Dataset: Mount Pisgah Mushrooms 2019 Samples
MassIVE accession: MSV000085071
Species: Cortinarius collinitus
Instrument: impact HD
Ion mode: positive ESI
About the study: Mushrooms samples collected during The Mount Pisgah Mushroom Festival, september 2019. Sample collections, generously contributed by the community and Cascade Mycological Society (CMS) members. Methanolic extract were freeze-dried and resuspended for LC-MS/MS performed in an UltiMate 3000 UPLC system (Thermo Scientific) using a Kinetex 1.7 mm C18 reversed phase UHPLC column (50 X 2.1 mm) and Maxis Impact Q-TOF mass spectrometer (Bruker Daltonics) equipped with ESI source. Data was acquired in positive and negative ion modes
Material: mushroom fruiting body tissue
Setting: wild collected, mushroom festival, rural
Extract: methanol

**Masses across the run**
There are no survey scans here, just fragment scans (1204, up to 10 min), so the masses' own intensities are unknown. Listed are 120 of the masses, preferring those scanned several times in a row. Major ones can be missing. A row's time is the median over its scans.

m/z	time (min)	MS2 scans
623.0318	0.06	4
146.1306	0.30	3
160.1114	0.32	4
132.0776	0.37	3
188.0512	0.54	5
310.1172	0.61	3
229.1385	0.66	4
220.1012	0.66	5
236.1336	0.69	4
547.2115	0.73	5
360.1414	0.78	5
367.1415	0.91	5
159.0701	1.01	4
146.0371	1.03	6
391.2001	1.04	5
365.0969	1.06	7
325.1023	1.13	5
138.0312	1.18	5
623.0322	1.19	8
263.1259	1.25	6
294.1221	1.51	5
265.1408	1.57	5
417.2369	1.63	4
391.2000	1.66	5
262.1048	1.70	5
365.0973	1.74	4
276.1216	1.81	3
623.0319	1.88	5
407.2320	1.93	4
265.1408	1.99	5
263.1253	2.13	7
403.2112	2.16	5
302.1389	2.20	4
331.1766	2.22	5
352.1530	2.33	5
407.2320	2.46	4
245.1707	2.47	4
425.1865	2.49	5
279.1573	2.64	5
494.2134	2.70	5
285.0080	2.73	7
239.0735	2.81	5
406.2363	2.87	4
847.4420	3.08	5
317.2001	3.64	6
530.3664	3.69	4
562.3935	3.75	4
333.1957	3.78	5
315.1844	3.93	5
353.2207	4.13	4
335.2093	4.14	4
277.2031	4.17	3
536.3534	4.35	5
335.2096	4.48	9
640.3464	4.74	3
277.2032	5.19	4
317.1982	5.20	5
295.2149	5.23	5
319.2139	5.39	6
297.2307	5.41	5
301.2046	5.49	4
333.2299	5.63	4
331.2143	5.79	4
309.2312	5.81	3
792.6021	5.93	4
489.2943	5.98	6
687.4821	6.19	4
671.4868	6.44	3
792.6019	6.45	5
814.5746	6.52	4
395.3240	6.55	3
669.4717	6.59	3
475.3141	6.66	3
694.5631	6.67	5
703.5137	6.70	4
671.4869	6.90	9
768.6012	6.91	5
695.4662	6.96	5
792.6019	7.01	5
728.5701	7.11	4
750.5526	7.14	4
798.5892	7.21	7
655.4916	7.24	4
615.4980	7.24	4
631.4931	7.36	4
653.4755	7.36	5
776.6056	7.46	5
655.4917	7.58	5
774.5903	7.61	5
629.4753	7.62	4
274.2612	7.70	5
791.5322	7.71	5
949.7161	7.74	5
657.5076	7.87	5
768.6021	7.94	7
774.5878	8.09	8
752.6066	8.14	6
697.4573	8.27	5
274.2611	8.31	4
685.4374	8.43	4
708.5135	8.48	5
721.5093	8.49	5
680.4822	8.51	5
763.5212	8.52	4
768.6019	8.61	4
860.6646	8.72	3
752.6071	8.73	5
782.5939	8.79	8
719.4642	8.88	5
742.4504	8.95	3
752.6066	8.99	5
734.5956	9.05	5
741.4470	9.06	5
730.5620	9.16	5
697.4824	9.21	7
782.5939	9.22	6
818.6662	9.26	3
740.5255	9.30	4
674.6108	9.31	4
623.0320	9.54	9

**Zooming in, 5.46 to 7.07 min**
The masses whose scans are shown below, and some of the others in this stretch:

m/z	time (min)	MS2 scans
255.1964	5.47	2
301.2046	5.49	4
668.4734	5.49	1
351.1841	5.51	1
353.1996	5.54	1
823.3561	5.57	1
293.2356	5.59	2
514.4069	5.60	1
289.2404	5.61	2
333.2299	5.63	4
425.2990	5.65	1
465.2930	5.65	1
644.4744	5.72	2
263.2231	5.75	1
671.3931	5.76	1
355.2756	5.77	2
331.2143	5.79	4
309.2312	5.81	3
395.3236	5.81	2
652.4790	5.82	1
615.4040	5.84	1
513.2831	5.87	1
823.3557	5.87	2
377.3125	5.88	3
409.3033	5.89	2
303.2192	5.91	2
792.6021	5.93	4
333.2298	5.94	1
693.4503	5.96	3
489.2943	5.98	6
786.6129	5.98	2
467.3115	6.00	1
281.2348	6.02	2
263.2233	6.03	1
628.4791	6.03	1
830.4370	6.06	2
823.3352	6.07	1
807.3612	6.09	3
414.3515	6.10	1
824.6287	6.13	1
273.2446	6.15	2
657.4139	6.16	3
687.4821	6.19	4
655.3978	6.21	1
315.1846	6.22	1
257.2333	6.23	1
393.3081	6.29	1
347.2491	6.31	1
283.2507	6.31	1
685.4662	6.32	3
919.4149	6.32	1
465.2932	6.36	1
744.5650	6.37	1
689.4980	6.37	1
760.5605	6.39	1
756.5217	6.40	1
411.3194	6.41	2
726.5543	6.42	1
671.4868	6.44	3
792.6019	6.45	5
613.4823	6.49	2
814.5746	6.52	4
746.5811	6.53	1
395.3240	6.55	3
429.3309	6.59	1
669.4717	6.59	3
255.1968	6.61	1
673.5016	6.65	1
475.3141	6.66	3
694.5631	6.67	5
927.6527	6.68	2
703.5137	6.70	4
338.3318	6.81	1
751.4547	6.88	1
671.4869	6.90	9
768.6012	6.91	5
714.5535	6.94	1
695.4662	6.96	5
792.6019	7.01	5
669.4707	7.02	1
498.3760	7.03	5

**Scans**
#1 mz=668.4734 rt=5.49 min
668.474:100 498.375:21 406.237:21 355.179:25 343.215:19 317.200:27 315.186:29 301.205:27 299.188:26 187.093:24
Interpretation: Unknown.

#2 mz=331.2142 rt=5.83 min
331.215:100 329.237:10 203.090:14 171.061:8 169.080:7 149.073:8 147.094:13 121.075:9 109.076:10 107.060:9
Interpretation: By mass alone: 121.075 C7H9N2+, 109.076 C6H9N2+, 107.060 C6H7N2+.

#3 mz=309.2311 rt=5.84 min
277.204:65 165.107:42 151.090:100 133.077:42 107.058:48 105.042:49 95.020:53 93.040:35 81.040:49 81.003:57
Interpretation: Losses from the precursor: CH4O to 277.204.

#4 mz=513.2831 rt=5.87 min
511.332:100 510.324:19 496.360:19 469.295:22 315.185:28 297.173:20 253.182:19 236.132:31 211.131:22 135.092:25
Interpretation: Not annotated.

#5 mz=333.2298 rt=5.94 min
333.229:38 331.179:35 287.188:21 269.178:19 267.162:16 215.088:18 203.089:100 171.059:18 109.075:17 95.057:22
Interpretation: Losses from the precursor: C2H6O to 287.188. By mass alone: 109.075 C6H9N2+.

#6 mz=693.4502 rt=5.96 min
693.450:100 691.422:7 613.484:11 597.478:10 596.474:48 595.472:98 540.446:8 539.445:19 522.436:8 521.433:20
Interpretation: Likely formula C39H65O8P ([M+H]+, ion C39H66O8P+). This scan alone may not settle the call. (p = 0.71).
Assigned peaks:
- 595.472 C39H63O4+
- 613.484 C39H65O5+
- 693.450 C39H66O8P+ (precursor)

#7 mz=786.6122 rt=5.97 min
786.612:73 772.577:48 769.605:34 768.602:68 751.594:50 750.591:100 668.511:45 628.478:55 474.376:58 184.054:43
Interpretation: Losses from the precursor: H2O to 768.602, 2 H2O to 750.591.

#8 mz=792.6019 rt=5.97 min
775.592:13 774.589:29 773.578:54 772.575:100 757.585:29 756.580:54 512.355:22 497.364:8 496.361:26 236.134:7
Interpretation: Losses from the precursor: H2O to 774.589, 2 H2O to 756.580.

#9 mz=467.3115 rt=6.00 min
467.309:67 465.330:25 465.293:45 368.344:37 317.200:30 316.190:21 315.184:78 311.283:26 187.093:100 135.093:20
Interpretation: No annotation.

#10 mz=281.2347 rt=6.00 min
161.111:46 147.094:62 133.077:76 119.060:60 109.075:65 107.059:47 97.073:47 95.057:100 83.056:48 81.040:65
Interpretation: Unassigned.

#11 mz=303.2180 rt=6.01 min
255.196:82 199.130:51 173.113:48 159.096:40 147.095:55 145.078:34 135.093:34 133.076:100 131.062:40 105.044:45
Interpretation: By mass alone: 133.076 C8H9N2+.

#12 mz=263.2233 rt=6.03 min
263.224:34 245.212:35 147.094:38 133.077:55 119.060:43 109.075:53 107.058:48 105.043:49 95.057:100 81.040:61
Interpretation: Tentative composition C14H31O4+. Possibly formed in the source. Some main peaks are unassigned, so the spectrum may be mixed.

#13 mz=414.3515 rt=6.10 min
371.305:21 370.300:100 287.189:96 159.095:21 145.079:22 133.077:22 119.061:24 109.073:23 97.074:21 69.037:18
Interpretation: By mass alone: 119.061 C7H7N2+.

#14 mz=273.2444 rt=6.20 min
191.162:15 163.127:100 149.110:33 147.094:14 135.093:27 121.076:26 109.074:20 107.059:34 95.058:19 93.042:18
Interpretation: Unknown.

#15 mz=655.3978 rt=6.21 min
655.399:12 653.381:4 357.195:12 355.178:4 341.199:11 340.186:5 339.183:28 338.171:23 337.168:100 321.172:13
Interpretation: Likely formula C40H56O6 ([M+Na]+, ion C40H56NaO6+). Some main peaks are unassigned, so the spectrum may be mixed.

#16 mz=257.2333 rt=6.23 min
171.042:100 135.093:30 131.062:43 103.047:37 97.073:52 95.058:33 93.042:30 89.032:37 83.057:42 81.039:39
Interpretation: No annotation.

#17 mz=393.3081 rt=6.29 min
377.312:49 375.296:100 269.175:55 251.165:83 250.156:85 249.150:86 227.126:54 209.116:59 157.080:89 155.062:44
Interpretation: Losses from the precursor: H2O to 375.296.

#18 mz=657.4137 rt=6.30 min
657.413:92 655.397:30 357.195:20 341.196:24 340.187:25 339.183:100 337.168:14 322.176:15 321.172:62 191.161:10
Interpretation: Candidate ion formulas, none certain: C37H57N2O8+, score 0.35.

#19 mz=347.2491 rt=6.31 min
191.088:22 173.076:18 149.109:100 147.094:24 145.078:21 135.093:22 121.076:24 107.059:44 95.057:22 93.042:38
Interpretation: By mass alone: 121.076 C7H9N2+.

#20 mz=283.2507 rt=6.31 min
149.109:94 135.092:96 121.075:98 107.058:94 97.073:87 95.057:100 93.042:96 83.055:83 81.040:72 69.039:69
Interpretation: Unassigned.

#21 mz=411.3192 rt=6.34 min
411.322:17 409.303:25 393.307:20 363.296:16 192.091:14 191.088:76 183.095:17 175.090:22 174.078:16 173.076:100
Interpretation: Losses from the precursor: H2O to 393.307.

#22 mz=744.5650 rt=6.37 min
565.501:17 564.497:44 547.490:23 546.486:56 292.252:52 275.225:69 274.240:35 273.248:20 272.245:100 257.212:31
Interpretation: Tentative composition C41H78NO10+.

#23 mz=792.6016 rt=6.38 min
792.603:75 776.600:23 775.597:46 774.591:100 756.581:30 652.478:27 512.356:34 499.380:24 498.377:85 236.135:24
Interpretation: Losses from the precursor: H2O to 774.591, 2 H2O to 756.581.

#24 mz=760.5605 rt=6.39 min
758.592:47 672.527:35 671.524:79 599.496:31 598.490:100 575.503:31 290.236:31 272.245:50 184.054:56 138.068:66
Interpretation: Unknown.

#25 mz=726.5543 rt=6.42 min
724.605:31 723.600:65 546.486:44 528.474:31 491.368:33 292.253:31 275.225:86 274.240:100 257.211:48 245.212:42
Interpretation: Tentative composition C41H76NO9+. This scan alone may not settle the call.

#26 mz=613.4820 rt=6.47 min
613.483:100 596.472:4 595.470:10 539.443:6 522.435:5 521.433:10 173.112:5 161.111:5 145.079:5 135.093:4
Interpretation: Losses from the precursor: H2O to 595.470.

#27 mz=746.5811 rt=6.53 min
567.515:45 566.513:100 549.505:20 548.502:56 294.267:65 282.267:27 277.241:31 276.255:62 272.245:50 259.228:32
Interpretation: Tentatively the lipid HexCer 35:1;O4 (C41H79NO10, [M+H]+). (p = 0.51).
Assigned peaks:
- 259.228 C18H29N+•
- 277.241 C18H31NO+•
- 548.502 C35H66NO3+
- 566.513 C35H68NO4+

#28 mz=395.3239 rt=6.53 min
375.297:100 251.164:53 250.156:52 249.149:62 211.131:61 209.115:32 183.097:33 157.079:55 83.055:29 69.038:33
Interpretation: Unknown.

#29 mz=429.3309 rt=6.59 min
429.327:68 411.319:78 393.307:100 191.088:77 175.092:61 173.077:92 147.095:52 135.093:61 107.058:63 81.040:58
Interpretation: Losses from the precursor: H2O to 411.319.

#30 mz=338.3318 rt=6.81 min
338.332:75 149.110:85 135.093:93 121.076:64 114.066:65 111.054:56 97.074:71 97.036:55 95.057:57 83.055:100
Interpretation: By mass alone: 121.076 C7H9N2+.

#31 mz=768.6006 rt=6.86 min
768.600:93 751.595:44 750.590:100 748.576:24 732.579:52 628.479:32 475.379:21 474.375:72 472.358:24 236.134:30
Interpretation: Losses from the precursor: H2O to 750.590, 2 H2O to 732.579.

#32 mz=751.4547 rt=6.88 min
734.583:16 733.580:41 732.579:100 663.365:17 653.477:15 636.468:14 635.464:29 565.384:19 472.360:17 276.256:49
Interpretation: Tentative composition C39H69NaO10P+. Another ion of the same compound would help confirm this.

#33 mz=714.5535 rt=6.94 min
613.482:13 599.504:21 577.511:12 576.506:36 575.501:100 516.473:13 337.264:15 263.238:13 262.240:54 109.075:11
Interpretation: Tentative composition C40H76NO9+. (p = 0.53).
Assigned peaks:
- 263.238 C18H31O+
- 575.501 C37H67O4+
- 599.504 C39H67O4+
- 613.482 C39H65O5+

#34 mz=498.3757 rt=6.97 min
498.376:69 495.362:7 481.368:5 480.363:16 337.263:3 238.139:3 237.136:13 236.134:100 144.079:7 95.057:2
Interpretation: Tentative composition C35H48NO+. Possibly formed in the source. Some main peaks are unassigned, so the spectrum may be mixed.

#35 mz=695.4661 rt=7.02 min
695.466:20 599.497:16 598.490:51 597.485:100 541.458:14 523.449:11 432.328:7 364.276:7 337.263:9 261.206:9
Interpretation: Tentative composition C39H68O8P+. (p = 0.60).
Assigned peaks:
- 261.206 C14H29O4+
- 597.485 C39H65O4+
- 695.466 C39H68O8P+ (precursor)

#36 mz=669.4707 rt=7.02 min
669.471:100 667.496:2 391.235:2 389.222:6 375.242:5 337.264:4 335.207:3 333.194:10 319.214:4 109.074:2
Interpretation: Unknown.

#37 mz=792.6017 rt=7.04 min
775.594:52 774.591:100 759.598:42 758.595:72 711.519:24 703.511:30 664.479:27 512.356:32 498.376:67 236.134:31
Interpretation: Losses from the precursor: H2O to 774.591.

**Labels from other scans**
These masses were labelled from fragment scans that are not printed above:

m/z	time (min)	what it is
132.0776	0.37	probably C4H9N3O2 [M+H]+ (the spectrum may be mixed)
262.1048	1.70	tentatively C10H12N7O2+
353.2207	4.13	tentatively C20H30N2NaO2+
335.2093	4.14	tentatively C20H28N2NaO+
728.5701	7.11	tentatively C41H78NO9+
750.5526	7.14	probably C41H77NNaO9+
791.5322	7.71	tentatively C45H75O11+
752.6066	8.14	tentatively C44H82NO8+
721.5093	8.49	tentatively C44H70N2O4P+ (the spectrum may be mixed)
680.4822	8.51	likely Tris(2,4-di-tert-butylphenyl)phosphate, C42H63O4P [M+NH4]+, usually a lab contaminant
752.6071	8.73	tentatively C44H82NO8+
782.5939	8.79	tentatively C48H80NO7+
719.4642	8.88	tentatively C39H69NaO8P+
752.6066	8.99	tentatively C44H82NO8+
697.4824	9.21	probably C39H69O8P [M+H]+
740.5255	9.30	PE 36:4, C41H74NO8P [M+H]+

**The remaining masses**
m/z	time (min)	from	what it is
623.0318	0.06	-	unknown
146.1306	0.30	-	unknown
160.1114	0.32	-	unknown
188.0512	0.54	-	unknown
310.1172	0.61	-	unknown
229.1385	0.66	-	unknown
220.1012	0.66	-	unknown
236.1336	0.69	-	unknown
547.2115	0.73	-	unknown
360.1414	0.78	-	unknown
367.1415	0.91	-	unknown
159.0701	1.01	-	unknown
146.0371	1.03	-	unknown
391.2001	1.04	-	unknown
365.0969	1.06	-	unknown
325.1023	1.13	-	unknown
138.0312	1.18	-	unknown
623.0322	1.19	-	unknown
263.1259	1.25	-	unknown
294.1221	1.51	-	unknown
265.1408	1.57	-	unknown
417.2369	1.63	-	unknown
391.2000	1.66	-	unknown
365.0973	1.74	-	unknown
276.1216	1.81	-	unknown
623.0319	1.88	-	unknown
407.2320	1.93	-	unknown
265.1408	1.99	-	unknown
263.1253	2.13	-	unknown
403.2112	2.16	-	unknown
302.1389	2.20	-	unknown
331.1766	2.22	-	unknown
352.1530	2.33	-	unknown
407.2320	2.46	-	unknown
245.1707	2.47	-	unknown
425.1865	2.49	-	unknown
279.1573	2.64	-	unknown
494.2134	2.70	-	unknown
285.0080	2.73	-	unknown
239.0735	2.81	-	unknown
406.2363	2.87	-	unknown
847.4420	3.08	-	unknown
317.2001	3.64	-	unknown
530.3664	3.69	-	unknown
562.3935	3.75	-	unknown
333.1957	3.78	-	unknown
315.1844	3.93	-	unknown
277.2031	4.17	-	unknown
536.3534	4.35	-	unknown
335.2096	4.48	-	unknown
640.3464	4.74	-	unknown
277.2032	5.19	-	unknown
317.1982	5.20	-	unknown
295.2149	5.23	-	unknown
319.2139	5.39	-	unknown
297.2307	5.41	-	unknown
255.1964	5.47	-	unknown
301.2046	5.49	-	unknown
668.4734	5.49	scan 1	unknown
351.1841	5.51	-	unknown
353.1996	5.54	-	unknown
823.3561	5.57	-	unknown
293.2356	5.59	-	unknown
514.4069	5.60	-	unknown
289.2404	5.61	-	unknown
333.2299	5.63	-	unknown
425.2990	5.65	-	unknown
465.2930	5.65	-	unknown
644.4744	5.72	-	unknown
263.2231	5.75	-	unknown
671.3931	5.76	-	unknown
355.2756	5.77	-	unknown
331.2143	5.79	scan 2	unknown
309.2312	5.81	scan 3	unknown
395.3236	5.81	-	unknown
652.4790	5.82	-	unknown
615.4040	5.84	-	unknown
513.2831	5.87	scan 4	unknown
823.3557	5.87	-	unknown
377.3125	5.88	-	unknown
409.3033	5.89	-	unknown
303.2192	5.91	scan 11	unknown
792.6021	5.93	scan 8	unknown
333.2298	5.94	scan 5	unknown
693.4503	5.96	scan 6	probably C39H65O8P [M+H]+
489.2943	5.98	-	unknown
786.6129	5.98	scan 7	unknown
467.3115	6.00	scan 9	unknown
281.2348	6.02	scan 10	unknown
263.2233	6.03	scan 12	tentatively C14H31O4+ (the spectrum may be mixed)
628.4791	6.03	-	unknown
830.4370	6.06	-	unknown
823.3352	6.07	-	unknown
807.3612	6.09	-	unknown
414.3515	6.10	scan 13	unknown
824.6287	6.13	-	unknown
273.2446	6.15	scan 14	unknown
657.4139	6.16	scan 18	unknown
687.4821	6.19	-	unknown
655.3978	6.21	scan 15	probably C40H56O6 [M+Na]+ (the spectrum may be mixed)
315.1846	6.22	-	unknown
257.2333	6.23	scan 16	unknown
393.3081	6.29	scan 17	unknown
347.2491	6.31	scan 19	unknown
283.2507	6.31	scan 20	unknown
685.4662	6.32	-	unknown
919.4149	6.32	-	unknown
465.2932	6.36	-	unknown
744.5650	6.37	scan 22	tentatively C41H78NO10+
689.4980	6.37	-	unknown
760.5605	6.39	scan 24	unknown
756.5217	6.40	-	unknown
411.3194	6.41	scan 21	unknown
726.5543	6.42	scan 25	tentatively C41H76NO9+
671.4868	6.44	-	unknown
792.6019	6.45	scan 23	unknown
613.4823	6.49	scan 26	unknown
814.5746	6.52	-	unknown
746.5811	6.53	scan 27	tentatively HexCer 35:1;O4, C41H79NO10 [M+H]+
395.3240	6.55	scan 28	unknown
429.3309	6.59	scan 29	unknown
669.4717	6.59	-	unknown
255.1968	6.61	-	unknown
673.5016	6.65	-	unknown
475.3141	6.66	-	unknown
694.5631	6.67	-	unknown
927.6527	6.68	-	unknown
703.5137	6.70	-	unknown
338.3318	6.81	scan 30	unknown
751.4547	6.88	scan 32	tentatively C39H69NaO10P+
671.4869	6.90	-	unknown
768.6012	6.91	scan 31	unknown
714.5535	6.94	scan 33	tentatively C40H76NO9+
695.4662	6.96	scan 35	tentatively C39H68O8P+
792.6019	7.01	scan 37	unknown
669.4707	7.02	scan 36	unknown
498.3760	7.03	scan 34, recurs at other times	tentatively C35H48NO+ (the spectrum may be mixed) (perhaps background, or a peak's tail)
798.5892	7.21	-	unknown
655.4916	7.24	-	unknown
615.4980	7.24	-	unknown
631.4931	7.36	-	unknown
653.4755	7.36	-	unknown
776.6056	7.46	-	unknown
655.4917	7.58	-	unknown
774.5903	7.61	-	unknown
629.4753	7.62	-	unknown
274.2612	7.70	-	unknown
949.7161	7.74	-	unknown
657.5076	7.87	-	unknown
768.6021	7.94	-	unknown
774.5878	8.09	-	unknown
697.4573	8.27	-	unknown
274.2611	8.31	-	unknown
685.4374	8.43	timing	probably [M+Na]+ of the molecule that gives 680.4822 (likely Tris(2,4-di-tert-butylphenyl)phosphate), usually a lab contaminant
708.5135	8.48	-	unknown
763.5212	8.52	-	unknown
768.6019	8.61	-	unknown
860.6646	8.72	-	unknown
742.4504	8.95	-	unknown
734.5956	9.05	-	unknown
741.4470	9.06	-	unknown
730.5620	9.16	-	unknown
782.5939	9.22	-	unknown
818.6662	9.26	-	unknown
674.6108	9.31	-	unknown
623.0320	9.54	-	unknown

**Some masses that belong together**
- At 8.51 min, 2 masses probably come from one molecule, likely Tris(2,4-di-tert-butylphenyl)phosphate (C42H63O4P), usually a lab contaminant: 680.4822 [M+NH4]+ and 685.4374 [M+Na]+.